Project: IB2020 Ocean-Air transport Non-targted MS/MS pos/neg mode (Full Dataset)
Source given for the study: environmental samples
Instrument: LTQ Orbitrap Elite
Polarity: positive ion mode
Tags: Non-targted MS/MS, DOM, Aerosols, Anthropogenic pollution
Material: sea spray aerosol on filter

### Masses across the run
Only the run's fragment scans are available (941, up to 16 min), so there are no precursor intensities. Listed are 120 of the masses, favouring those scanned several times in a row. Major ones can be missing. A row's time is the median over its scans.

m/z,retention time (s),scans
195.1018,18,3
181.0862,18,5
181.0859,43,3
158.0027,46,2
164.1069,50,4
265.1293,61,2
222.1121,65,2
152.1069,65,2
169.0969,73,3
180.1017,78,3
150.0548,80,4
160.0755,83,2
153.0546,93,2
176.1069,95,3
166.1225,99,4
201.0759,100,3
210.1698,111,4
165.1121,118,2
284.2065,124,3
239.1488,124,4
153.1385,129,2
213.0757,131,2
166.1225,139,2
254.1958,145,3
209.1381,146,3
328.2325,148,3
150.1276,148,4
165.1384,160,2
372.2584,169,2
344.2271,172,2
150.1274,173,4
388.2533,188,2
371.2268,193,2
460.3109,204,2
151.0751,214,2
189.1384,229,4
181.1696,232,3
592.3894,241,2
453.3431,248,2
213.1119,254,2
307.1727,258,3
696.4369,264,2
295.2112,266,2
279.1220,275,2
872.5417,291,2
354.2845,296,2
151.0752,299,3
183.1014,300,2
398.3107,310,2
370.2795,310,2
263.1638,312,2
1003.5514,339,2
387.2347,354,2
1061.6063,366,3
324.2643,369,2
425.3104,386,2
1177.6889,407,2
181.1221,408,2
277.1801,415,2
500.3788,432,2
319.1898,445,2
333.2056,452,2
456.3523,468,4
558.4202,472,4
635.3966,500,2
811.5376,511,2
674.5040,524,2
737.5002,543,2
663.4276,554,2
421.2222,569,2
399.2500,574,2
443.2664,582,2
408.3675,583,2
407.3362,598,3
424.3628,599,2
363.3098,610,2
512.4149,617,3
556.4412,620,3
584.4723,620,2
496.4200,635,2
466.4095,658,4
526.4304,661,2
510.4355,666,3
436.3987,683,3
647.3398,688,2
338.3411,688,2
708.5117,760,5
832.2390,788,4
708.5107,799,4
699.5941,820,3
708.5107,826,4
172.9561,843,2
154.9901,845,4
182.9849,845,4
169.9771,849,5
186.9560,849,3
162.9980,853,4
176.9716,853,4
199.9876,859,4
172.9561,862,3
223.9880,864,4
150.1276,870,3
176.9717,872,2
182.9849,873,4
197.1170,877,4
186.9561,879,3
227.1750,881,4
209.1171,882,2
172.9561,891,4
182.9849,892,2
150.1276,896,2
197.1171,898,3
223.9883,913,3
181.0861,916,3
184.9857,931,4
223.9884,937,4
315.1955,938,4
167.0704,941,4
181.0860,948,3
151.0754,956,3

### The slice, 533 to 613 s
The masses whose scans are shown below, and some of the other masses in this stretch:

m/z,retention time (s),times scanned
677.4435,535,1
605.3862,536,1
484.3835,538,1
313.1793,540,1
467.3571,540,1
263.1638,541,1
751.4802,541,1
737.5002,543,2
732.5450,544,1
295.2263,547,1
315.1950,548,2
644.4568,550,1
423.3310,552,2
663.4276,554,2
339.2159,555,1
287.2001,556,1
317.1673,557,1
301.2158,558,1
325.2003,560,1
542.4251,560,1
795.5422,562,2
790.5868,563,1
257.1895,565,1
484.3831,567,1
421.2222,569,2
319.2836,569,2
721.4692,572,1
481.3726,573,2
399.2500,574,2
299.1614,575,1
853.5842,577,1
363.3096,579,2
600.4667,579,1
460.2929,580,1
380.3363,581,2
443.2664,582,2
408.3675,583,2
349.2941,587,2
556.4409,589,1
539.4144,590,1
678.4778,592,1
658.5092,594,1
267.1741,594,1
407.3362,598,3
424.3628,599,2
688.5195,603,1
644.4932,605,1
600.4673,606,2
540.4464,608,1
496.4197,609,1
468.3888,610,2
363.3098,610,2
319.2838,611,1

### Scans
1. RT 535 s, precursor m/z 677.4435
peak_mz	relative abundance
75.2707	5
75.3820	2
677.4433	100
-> Composition C33H66NaO12+; not identified further. Another ion of the same compound would help confirm this.

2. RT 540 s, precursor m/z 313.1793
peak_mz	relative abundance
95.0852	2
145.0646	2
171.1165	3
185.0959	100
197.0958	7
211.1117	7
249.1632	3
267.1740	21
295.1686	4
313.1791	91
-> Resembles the [M+H]+ spectrum of 1,4a-dimethyl-9-oxo-7-propan-2-yl-3,4,10,10a-tetrahydro-2H-phenanthrene-1-carboxylic acid (CC(C)c1ccc2c(c1)C(=O)CC1C(C)(C(=O)O)CCCC21C, m/z 315.1955); the precursor differs by -H2. Formula C20H24O3, [M+H]+. The scaffold is a hypothesis.
Peaks:
145.0646 C10H9O+
171.1165 C13H15+
185.0959 C13H13O+
197.0958 C14H13O+
211.1117 C15H15O+
249.1632 C19H21+ (loss of CH2O2 + H2O)
267.1740 C19H23O+ (loss of CH2O2)
313.1791 precursor

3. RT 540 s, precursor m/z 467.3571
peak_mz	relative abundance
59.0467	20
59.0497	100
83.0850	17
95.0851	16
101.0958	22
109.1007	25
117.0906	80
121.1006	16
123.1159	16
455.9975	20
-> Best ion formula, uncertain: C24H51O8+. Another ion of the same compound would help confirm this.
Peaks:
59.0497 C3H7O+
83.0850 C6H11+
95.0851 C7H11+
101.0958 C6H13O+
109.1007 C8H13+
117.0906 C6H13O2+
121.1006 C9H13+
123.1159 C9H15+

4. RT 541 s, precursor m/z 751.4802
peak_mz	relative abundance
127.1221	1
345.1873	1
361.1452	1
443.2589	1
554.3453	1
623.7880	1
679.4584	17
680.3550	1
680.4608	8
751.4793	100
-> Composition C44H68N2O6P+; not identified further. A better scan would help confirm this.
Peaks:
127.1221 C7H15N2+
679.4584 C41H64N2O4P+ (loss of C3H4O2)
751.4793 precursor

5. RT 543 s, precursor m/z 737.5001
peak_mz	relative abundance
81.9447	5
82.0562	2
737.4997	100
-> Composition C36H74NaO13+; not identified further. Another ion of the same compound would help confirm this.

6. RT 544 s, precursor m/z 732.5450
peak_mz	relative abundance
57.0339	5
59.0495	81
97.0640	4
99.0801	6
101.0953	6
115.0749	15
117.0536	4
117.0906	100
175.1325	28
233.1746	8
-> C36H74O13, seen as [M+NH4]+; assigned to PPG (12), CC(O)COC(C)COC(C)COC(C)COC(C)COC(C)COC(C)COC(C)COC(C)COC(C)COC(C)COC(C)CO. Likely class: Organooxygen compounds.
Ranked candidates for C36H74O13 [M+NH4]+:
PPG (12), CC(O)COC(C)COC(C)COC(C)COC(C)COC(C)COC(C)COC(C)COC(C)COC(C)COC(C)COC(C)CO (93%)
other (7%)
Peaks:
57.0339 C3H5O+
59.0495 C3H7O+
99.0801 C6H11O+
101.0953 C6H13O+
115.0749 C6H11O2+
117.0536 C5H9O3+
117.0906 C6H13O2+
175.1325 C9H19O3+
233.1746 C12H25O4+

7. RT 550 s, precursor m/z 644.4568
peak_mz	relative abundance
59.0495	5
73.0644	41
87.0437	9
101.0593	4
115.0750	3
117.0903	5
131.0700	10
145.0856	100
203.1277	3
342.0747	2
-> C31H66NO12+; most likely C31H62O12 as [M+NH4]+. No structure assigned.
Peaks:
59.0495 C3H7O+
73.0644 C4H9O+
87.0437 C4H7O2+
101.0593 C5H9O2+
117.0903 C6H13O2+
131.0700 C6H11O3+
145.0856 C7H13O3+

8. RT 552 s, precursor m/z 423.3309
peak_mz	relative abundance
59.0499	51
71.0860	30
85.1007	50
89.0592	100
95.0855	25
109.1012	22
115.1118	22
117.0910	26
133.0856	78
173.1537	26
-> C22H47O7+; most likely C22H46O7 as [M+H]+. No structure assigned.
Ranked candidates for C22H46O7 [M+H]+:
CCCCCCCCCCOCCOCCOCCOCCOCCOCCO (29%)
CCCCCCOCCOCCOCCOCCOCCOCCOCCCC (6%)
other (65%)
Peaks:
59.0499 C3H7O+
71.0860 C5H11+
85.1007 C6H13+
89.0592 C4H9O2+
95.0855 C7H11+
109.1012 C8H13+
115.1118 C7H15O+
117.0910 C6H13O2+
133.0856 C6H13O3+
173.1537 C10H21O2+

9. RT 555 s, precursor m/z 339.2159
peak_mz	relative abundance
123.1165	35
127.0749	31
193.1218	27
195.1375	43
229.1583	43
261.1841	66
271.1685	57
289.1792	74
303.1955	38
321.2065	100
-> Precursor loses 2 H2O to 303.1955. Small ions: 127.0749 C7H11O2+, 123.1165 C9H15+. Formula: undetermined. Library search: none.

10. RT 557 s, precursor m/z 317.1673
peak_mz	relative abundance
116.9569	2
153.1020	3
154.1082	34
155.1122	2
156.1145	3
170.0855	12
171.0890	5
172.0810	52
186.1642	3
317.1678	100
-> Small ions: 154.1082 C6H12N5+, 153.1020 C8H13N2O+. Formula: undetermined. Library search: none.

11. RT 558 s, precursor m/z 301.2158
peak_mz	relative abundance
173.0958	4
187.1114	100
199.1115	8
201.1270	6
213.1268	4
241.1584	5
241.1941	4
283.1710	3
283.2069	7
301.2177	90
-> Tentative formulas, best first: C20H29O2+, score 0.93. If C20H29O2+: assigned product ions: 241.1584 C17H21O+, 213.1268 C15H17O+, 201.1270 C14H17O+, 199.1115 C14H15O+, 187.1114 C13H15O+. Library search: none.

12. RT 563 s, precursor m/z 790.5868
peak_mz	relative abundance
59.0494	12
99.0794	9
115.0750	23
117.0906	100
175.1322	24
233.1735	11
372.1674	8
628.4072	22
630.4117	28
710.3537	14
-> [M+NH4]+ of C39H80O14; best candidate, uncertain: CC(O)COC(C)COC(C)COC(C)COC(C)COC(C)COC(C)COC(C)COC(C)COC(C)COC(C)COC(C)COC(C)CO. Likely class: Organooxygen compounds.
Ranked candidates for C39H80O14 [M+NH4]+:
CC(O)COC(C)COC(C)COC(C)COC(C)COC(C)COC(C)COC(C)COC(C)COC(C)COC(C)COC(C)COC(C)CO (65%)
other (35%)
Peaks:
59.0494 C3H7O+
99.0794 C6H11O+
115.0750 C6H11O2+
117.0906 C6H13O2+
175.1322 C9H19O3+
233.1735 C12H25O4+

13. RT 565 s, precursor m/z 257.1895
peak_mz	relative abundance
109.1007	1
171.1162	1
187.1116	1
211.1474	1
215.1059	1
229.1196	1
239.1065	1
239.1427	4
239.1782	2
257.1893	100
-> Composition C18H25O+; not identified further.
Peaks:
109.1007 C8H13+
171.1162 C13H15+ (loss of C5H10O)
187.1116 C13H15O+ (loss of C5H10)
211.1474 C16H19+ (loss of C2H6O)
239.1782 C18H23+ (loss of H2O)
257.1893 precursor

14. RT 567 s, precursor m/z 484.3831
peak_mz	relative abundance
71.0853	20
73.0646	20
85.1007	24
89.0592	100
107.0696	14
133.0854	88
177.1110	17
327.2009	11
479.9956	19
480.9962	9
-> [M+NH4]+ of C24H50O8; a weak lead is CCCCCCCCCCOCCOCCOCCOCCOCCOCCOCCO or something close to it. Likely class: Organooxygen compounds.
Peaks:
71.0853 C5H11+
73.0646 C4H9O+
85.1007 C6H13+
89.0592 C4H9O2+
107.0696 C4H11O3+
133.0854 C6H13O3+
177.1110 C8H17O4+
327.2009 C14H31O8+

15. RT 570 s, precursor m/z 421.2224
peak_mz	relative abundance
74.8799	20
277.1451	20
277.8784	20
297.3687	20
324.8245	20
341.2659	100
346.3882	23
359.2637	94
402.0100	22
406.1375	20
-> Best ion formula, uncertain: C18H38NaO7S+. A better scan would help confirm this.

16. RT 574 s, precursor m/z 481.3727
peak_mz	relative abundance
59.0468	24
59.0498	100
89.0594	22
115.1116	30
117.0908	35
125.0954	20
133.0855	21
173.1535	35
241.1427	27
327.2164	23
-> C25H53O8+; most likely C25H52O8 as [M+H]+. No structure assigned. Likely class: Organooxygen compounds.
Peaks:
59.0498 C3H7O+
89.0594 C4H9O2+
115.1116 C7H15O+
117.0908 C6H13O2+
125.0954 C8H13O+
133.0855 C6H13O3+
173.1535 C10H21O2+
241.1427 C13H21O4+

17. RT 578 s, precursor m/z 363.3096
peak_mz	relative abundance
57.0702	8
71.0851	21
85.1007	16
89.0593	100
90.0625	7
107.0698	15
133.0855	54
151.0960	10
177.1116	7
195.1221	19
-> [M+H]+ of C20H42O5; a weak lead is 3,6,9,12-Tetraoxatetracosan-1-ol, CCCCCCCCCCCCOCCOCCOCCOCCO or something close to it. Likely class: Organooxygen compounds.
Peaks:
57.0702 C4H9+
71.0851 C5H11+
85.1007 C6H13+
107.0698 C4H11O3+
151.0960 C6H15O4+
195.1221 C8H19O5+

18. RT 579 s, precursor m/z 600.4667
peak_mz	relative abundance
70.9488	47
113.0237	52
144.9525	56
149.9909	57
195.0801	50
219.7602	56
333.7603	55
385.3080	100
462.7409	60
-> Composition C30H66NO10+; not identified further. A better scan would help confirm this.

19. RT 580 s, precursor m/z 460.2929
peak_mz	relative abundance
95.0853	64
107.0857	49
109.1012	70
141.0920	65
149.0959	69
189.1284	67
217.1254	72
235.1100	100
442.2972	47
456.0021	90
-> Best ion formula, uncertain: C20H46NO8S+. This spectrum alone may not be enough to confirm it.

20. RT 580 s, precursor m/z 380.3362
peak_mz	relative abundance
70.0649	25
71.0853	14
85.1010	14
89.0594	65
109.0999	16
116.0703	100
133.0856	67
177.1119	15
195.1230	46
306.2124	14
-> Best ion formula, uncertain: C20H46NO5+.
Peaks:
71.0853 C5H11+
85.1010 C6H13+
195.1230 C8H19O5+

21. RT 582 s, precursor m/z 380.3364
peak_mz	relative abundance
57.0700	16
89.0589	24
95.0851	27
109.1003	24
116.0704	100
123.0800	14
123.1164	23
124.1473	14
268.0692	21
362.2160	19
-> Best ion formula, uncertain: C20H46NO5+. A better scan would help confirm this.
Peaks:
57.0700 C4H9+
95.0851 C7H11+
109.1003 C8H13+
123.0800 C8H11O+
123.1164 C9H15+

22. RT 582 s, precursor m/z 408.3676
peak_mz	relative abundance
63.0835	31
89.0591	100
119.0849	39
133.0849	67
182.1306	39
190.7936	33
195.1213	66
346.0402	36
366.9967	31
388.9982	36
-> Best ion formula, uncertain: C22H50NO5+. This spectrum alone may not be enough to confirm it.

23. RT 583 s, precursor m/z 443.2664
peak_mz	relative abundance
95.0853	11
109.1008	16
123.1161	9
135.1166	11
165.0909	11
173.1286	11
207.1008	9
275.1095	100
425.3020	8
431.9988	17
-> Small ions: 165.0909 C10H13O2+, 135.1166 C10H15+, 123.1161 C9H15+, 109.1008 C8H13+, 95.0853 C7H11+. Formula: undetermined. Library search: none.

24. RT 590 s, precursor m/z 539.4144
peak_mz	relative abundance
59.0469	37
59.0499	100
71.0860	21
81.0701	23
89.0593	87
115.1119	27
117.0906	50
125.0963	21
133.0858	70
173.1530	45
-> C28H59O9+; most likely C28H58O9 as [M+H]+. No structure assigned. Likely class: Organooxygen compounds.
Ranked candidates for C28H58O9 [M+H]+:
CCCCOCC(C)OCC(C)OCC(C)OCC(C)OCC(C)OCC(C)OCC(C)OCC(C)O (10%)
CCCCOC(C)COC(C)COC(C)COC(C)COC(C)COC(C)COC(C)COC(C)CO (4%)
other (86%)
Peaks:
59.0499 C3H7O+
71.0860 C5H11+
81.0701 C6H9+
89.0593 C4H9O2+
115.1119 C7H15O+
117.0906 C6H13O2+
125.0963 C8H13O+
133.0858 C6H13O3+
173.1530 C10H21O2+

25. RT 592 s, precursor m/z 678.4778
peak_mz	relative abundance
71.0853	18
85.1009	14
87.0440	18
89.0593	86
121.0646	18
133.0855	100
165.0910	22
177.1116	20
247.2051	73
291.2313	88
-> [M+NH4]+ of C35H64O11; a weak lead is CCCCCCCCCc1ccc(OCCOCCOCCOCCOCCOCCOCCOCCOCCOCCO)cc1 or something close to it.
Ranked candidates for C35H64O11 [M+NH4]+:
CCCCCCCCCc1ccc(OCCOCCOCCOCCOCCOCCOCCOCCOCCOCCO)cc1 (17%)
CCCCCCC(C)(C)c1ccc(OCCOCCOCCOCCOCCOCCOCCOCCOCCOCCO)cc1 (14%)
CC(C)CC(C)CC(C)c1ccc(OCCOCCOCCOCCOCCOCCOCCOCCOCCOCCO)cc1 (6%)
other (63%)
Peaks:
71.0853 C5H11+
85.1009 C6H13+
87.0440 C4H7O2+
89.0593 C4H9O2+
121.0646 C8H9O+
133.0855 C6H13O3+
165.0910 C10H13O2+
177.1116 C8H17O4+
247.2051 C17H27O+
291.2313 C19H31O2+

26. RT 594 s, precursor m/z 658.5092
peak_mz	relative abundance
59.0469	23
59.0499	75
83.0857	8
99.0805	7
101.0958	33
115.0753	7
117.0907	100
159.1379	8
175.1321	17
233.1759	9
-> C33H72NO11+; most likely C33H68O11 as [M+NH4]+. No structure assigned. Likely class: Organooxygen compounds.
Ranked candidates for C33H68O11 [M+NH4]+:
CCCOC(C)COC(C)COC(C)COC(C)COC(C)COC(C)COC(C)COC(C)COC(C)COC(C)CO (27%)
CC(O)COC(C)COC(C)COC(C)COC(C)COC(C)COC(C)COC(C)COC(C)COC(C)COC(C)C (in silico) (13%)
other (60%)
Peaks:
59.0499 C3H7O+
83.0857 C6H11+
99.0805 C6H11O+
101.0958 C6H13O+
115.0753 C6H11O2+
117.0907 C6H13O2+
159.1379 C9H19O2+
175.1321 C9H19O3+

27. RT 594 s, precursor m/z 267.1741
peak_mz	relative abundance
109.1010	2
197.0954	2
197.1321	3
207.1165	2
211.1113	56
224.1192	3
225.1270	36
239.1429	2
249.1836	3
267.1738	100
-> Composition C19H23O+; not identified further.
Peaks:
197.1321 C15H17+ (loss of C4H6O)
207.1165 C16H15+ (loss of C3H8O)
211.1113 C15H15O+ (loss of C4H8)
225.1270 C16H17O+ (loss of C3H6)
267.1738 precursor

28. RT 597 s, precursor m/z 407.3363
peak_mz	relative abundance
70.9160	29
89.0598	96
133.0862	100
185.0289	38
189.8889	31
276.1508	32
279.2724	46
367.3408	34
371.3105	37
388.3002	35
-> [M+H]+ of C22H46O6; a weak lead is Laureth-5, CCCCCCCCCCCCOCCOCCOCCOCCOCCO or something close to it.

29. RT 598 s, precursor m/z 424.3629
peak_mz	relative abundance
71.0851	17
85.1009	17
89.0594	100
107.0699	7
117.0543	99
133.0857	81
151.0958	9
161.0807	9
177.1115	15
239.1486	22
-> Comes out with scan 28, and together they fit one molecule, C22H46O6, as [M+H]+ there and [M+NH4]+ here. Likely Laureth-5, CCCCCCCCCCCCOCCOCCOCCOCCOCCO or a close isomer (C22H46O6, [M+NH4]+). Likely class: Organooxygen compounds.
Ranked candidates for C22H46O6 [M+NH4]+:
Laureth-5, CCCCCCCCCCCCOCCOCCOCCOCCOCCO (47%)
CCCCCCCC(C)CCCOCCOCCOCCOCCOCCO (4%)
CCCCCCC(C)CCCCOCCOCCOCCOCCOCCO (3%)
other (46%)
Peaks:
71.0851 C5H11+
85.1009 C6H13+
107.0699 C4H11O3+
117.0543 C5H9O3+
151.0958 C6H15O4+
161.0807 C7H13O4+
239.1486 C10H23O6+

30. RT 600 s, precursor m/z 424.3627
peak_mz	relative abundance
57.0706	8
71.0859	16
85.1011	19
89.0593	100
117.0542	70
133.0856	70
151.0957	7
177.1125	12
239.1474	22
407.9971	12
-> Appears at about the same time as scan 28, and together they fit one molecule, C22H46O6, as [M+H]+ there and [M+NH4]+ here. Likely Laureth-5, CCCCCCCCCCCCOCCOCCOCCOCCOCCO or a close isomer (C22H46O6, [M+NH4]+). Likely class: Organooxygen compounds.
Ranked candidates for C22H46O6 [M+NH4]+:
Laureth-5, CCCCCCCCCCCCOCCOCCOCCOCCOCCO (46%)
CCCCCCCC(C)CCCOCCOCCOCCOCCOCCO (4%)
CCCCCCC(C)CCCCOCCOCCOCCOCCOCCO (3%)
other (47%)
Peaks:
57.0706 C4H9+
71.0859 C5H11+
85.1011 C6H13+
117.0542 C5H9O3+
151.0957 C6H15O4+
239.1474 C10H23O6+

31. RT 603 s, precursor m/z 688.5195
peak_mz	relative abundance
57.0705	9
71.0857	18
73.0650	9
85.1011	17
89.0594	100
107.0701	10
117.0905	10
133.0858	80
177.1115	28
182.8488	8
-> [M+NH4]+ of C34H70O12; a weak lead is CCCCCCCCCCCCOCCOCCOCCOCCOCCOCCOCCOCCOCCOCCOCCO or something close to it. Likely class: Organooxygen compounds.
Peaks:
57.0705 C4H9+
71.0857 C5H11+
73.0650 C4H9O+
85.1011 C6H13+
89.0594 C4H9O2+
107.0701 C4H11O3+
117.0905 C6H13O2+
133.0858 C6H13O3+
177.1115 C8H17O4+

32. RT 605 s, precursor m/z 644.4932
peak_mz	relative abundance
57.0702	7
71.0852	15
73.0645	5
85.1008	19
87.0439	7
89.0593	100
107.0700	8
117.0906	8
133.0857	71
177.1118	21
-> [M+NH4]+ of C32H66O11; a weak lead is CCCCCCCCCCCCOCCOCCOCCOCCOCCOCCOCCOCCOCCOCCO or something close to it. Likely class: Organooxygen compounds.
Peaks:
57.0702 C4H9+
71.0852 C5H11+
73.0645 C4H9O+
85.1008 C6H13+
87.0439 C4H7O2+
89.0593 C4H9O2+
107.0700 C4H11O3+
117.0906 C6H13O2+
133.0857 C6H13O3+
177.1118 C8H17O4+

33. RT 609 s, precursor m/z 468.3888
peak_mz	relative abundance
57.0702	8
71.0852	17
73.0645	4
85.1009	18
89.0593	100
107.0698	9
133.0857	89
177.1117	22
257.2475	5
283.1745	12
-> C24H54NO7+; most likely C24H50O7 as [M+NH4]+. No structure assigned. Likely class: Organooxygen compounds.
Ranked candidates for C24H50O7 [M+NH4]+:
Hexaethylene glycol monododecyl ether, CCCCCCCCCCCCOCCOCCOCCOCCOCCOCCO (38%)
CCCCCCCCCCC(C)OCCOCCOCCOCCOCCOCCO (in silico) (5%)
other (57%)
Peaks:
57.0702 C4H9+
71.0852 C5H11+
73.0645 C4H9O+
85.1009 C6H13+
107.0698 C4H11O3+
257.2475 C16H33O2+
283.1745 C12H27O7+

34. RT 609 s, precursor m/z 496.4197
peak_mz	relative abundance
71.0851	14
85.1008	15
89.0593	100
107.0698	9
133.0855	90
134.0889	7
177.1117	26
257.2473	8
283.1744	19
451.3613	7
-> C26H58NO7+; most likely C26H54O7 as [M+NH4]+. No structure assigned.
Peaks:
71.0851 C5H11+
85.1008 C6H13+
107.0698 C4H11O3+
257.2473 C16H33O2+
283.1744 C12H27O7+
451.3613 C24H51O7+ (loss of C2H7N)

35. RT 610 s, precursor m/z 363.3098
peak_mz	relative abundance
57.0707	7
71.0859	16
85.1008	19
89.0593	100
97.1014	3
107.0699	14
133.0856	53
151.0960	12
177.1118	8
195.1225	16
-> [M+H]+ of C20H42O5; a weak lead is 3,6,9,12-Tetraoxatetracosan-1-ol, CCCCCCCCCCCCOCCOCCOCCOCCO or something close to it. Likely class: Organooxygen compounds.
Peaks:
57.0707 C4H9+
71.0859 C5H11+
85.1008 C6H13+
107.0699 C4H11O3+
151.0960 C6H15O4+
195.1225 C8H19O5+

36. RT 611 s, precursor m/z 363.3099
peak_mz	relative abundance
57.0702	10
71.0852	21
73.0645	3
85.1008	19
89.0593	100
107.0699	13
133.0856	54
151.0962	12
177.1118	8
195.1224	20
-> [M+H]+ of C20H42O5; a weak lead is 3,6,9,12-Tetraoxatetracosan-1-ol, CCCCCCCCCCCCOCCOCCOCCOCCO or something close to it. Likely class: Organooxygen compounds.
Peaks:
57.0702 C4H9+
71.0852 C5H11+
85.1008 C6H13+
107.0699 C4H11O3+
151.0962 C6H15O4+
195.1224 C8H19O5+

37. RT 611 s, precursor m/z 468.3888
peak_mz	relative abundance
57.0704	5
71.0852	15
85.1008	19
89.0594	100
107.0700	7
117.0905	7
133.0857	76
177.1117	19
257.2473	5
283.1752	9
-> [M+NH4]+ of C24H50O7; a weak lead is Hexaethylene glycol monododecyl ether, CCCCCCCCCCCCOCCOCCOCCOCCOCCOCCO or something close to it.
Peaks:
57.0704 C4H9+
71.0852 C5H11+
85.1008 C6H13+
107.0700 C4H11O3+
117.0905 C6H13O2+
257.2473 C16H33O2+
283.1752 C12H27O7+

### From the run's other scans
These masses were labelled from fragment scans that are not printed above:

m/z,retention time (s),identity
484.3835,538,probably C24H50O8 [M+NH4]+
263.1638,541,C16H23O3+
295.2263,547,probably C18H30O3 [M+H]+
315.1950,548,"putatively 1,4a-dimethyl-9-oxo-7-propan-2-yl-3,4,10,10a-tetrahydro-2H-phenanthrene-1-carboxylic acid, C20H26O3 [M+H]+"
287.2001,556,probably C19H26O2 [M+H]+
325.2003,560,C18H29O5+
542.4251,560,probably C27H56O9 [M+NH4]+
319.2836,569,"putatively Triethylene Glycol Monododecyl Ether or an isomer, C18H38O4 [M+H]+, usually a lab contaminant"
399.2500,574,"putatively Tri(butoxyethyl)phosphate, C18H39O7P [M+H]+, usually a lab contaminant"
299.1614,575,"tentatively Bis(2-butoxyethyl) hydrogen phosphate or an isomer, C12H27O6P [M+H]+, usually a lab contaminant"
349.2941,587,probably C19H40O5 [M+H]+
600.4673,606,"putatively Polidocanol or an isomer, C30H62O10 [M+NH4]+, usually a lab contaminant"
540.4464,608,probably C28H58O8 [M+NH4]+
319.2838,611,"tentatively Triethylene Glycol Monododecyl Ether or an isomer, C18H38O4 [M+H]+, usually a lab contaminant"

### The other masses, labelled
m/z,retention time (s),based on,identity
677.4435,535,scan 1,probably C33H66NaO12+
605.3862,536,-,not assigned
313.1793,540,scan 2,probably C20H24O3 [M+H]+
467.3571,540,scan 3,tentatively C24H51O8+
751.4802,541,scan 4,probably C44H68N2O6P+
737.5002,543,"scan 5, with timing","probably [M+Na]+ of the molecule that gives 732.5450 (PPG (12)), usually a lab contaminant"
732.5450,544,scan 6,"PPG (12), C36H74O13 [M+NH4]+, usually a lab contaminant"
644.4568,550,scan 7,probably C31H62O12 [M+NH4]+
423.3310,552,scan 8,probably C22H46O7 [M+H]+
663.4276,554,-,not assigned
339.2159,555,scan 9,not assigned
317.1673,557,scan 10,not assigned
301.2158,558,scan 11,not assigned
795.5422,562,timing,"probably [M+Na]+ of the molecule that gives 790.5868 (C39H80O14), usually a lab contaminant"
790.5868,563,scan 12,"tentatively CC(O)COC(C)COC(C)COC(C)COC(C)COC(C)COC(C)COC(C)COC(C)COC(C)COC(C)COC(C)COC(C)CO, C39H80O14 [M+NH4]+, usually a lab contaminant"
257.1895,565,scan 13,C18H25O+
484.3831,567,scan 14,"tentatively CCCCCCCCCCOCCOCCOCCOCCOCCOCCOCCO or an isomer, C24H50O8 [M+NH4]+, usually a lab contaminant"
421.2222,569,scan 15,tentatively C18H38NaO7S+
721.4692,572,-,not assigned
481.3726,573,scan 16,probably C25H52O8 [M+H]+
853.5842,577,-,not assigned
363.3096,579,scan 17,"tentatively 3,6,9,12-Tetraoxatetracosan-1-ol or an isomer, C20H42O5 [M+H]+, usually a lab contaminant"
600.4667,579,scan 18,"probably C30H66NO10+, in a PEG-type series, so probably a contaminant"
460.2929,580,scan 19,tentatively C20H46NO8S+
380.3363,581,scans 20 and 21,"tentatively C20H46NO5+, in a PEG-type series, so probably a contaminant"
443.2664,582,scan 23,not assigned
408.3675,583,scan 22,tentatively C22H50NO5+
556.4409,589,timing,probably [M+NH4]+ of the molecule that gives 539.4144 (C28H58O9)
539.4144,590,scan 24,probably C28H58O9 [M+H]+
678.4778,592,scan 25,"tentatively CCCCCCCCCc1ccc(OCCOCCOCCOCCOCCOCCOCCOCCOCCOCCO)cc1 or an isomer, C35H64O11 [M+NH4]+, usually a lab contaminant"
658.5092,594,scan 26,probably C33H68O11 [M+NH4]+
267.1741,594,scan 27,C19H23O+
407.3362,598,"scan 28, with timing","probably [M+H]+ of the molecule that gives 424.3628 (likely Laureth-5 or an isomer), usually a lab contaminant"
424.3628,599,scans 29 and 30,"likely Laureth-5 or an isomer, C22H46O6 [M+NH4]+, usually a lab contaminant"
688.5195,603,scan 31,"tentatively CCCCCCCCCCCCOCCOCCOCCOCCOCCOCCOCCOCCOCCOCCOCCO or an isomer, C34H70O12 [M+NH4]+, usually a lab contaminant"
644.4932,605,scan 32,"tentatively CCCCCCCCCCCCOCCOCCOCCOCCOCCOCCOCCOCCOCCOCCO or an isomer, C32H66O11 [M+NH4]+, usually a lab contaminant"
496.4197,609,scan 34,probably C26H54O7 [M+NH4]+
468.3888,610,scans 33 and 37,"tentatively Hexaethylene glycol monododecyl ether or an isomer, C24H50O7 [M+NH4]+, usually a lab contaminant"
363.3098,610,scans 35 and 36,"tentatively 3,6,9,12-Tetraoxatetracosan-1-ol or an isomer, C20H42O5 [M+H]+, usually a lab contaminant"

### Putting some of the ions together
- At 544 s, 2 masses probably come from one molecule, PPG (12) (C36H74O13), usually a lab contaminant: 732.5450 [M+NH4]+ and 737.5002 [M+Na]+.
- At 563 s, 2 masses probably come from one molecule, tentatively CC(O)COC(C)COC(C)COC(C)COC(C)COC(C)COC(C)COC(C)COC(C)COC(C)COC(C)COC(C)COC(C)CO (C39H80O14), usually a lab contaminant: 790.5868 [M+NH4]+ and 795.5422 [M+Na]+.
- At 590 s, 2 masses probably come from one molecule, C28H58O9: 539.4144 [M+H]+ and 556.4409 [M+NH4]+.
- At 599 s, 2 masses probably come from one molecule, likely Laureth-5 or an isomer (C22H46O6), usually a lab contaminant: 424.3628 [M+NH4]+ and 407.3362 [M+H]+.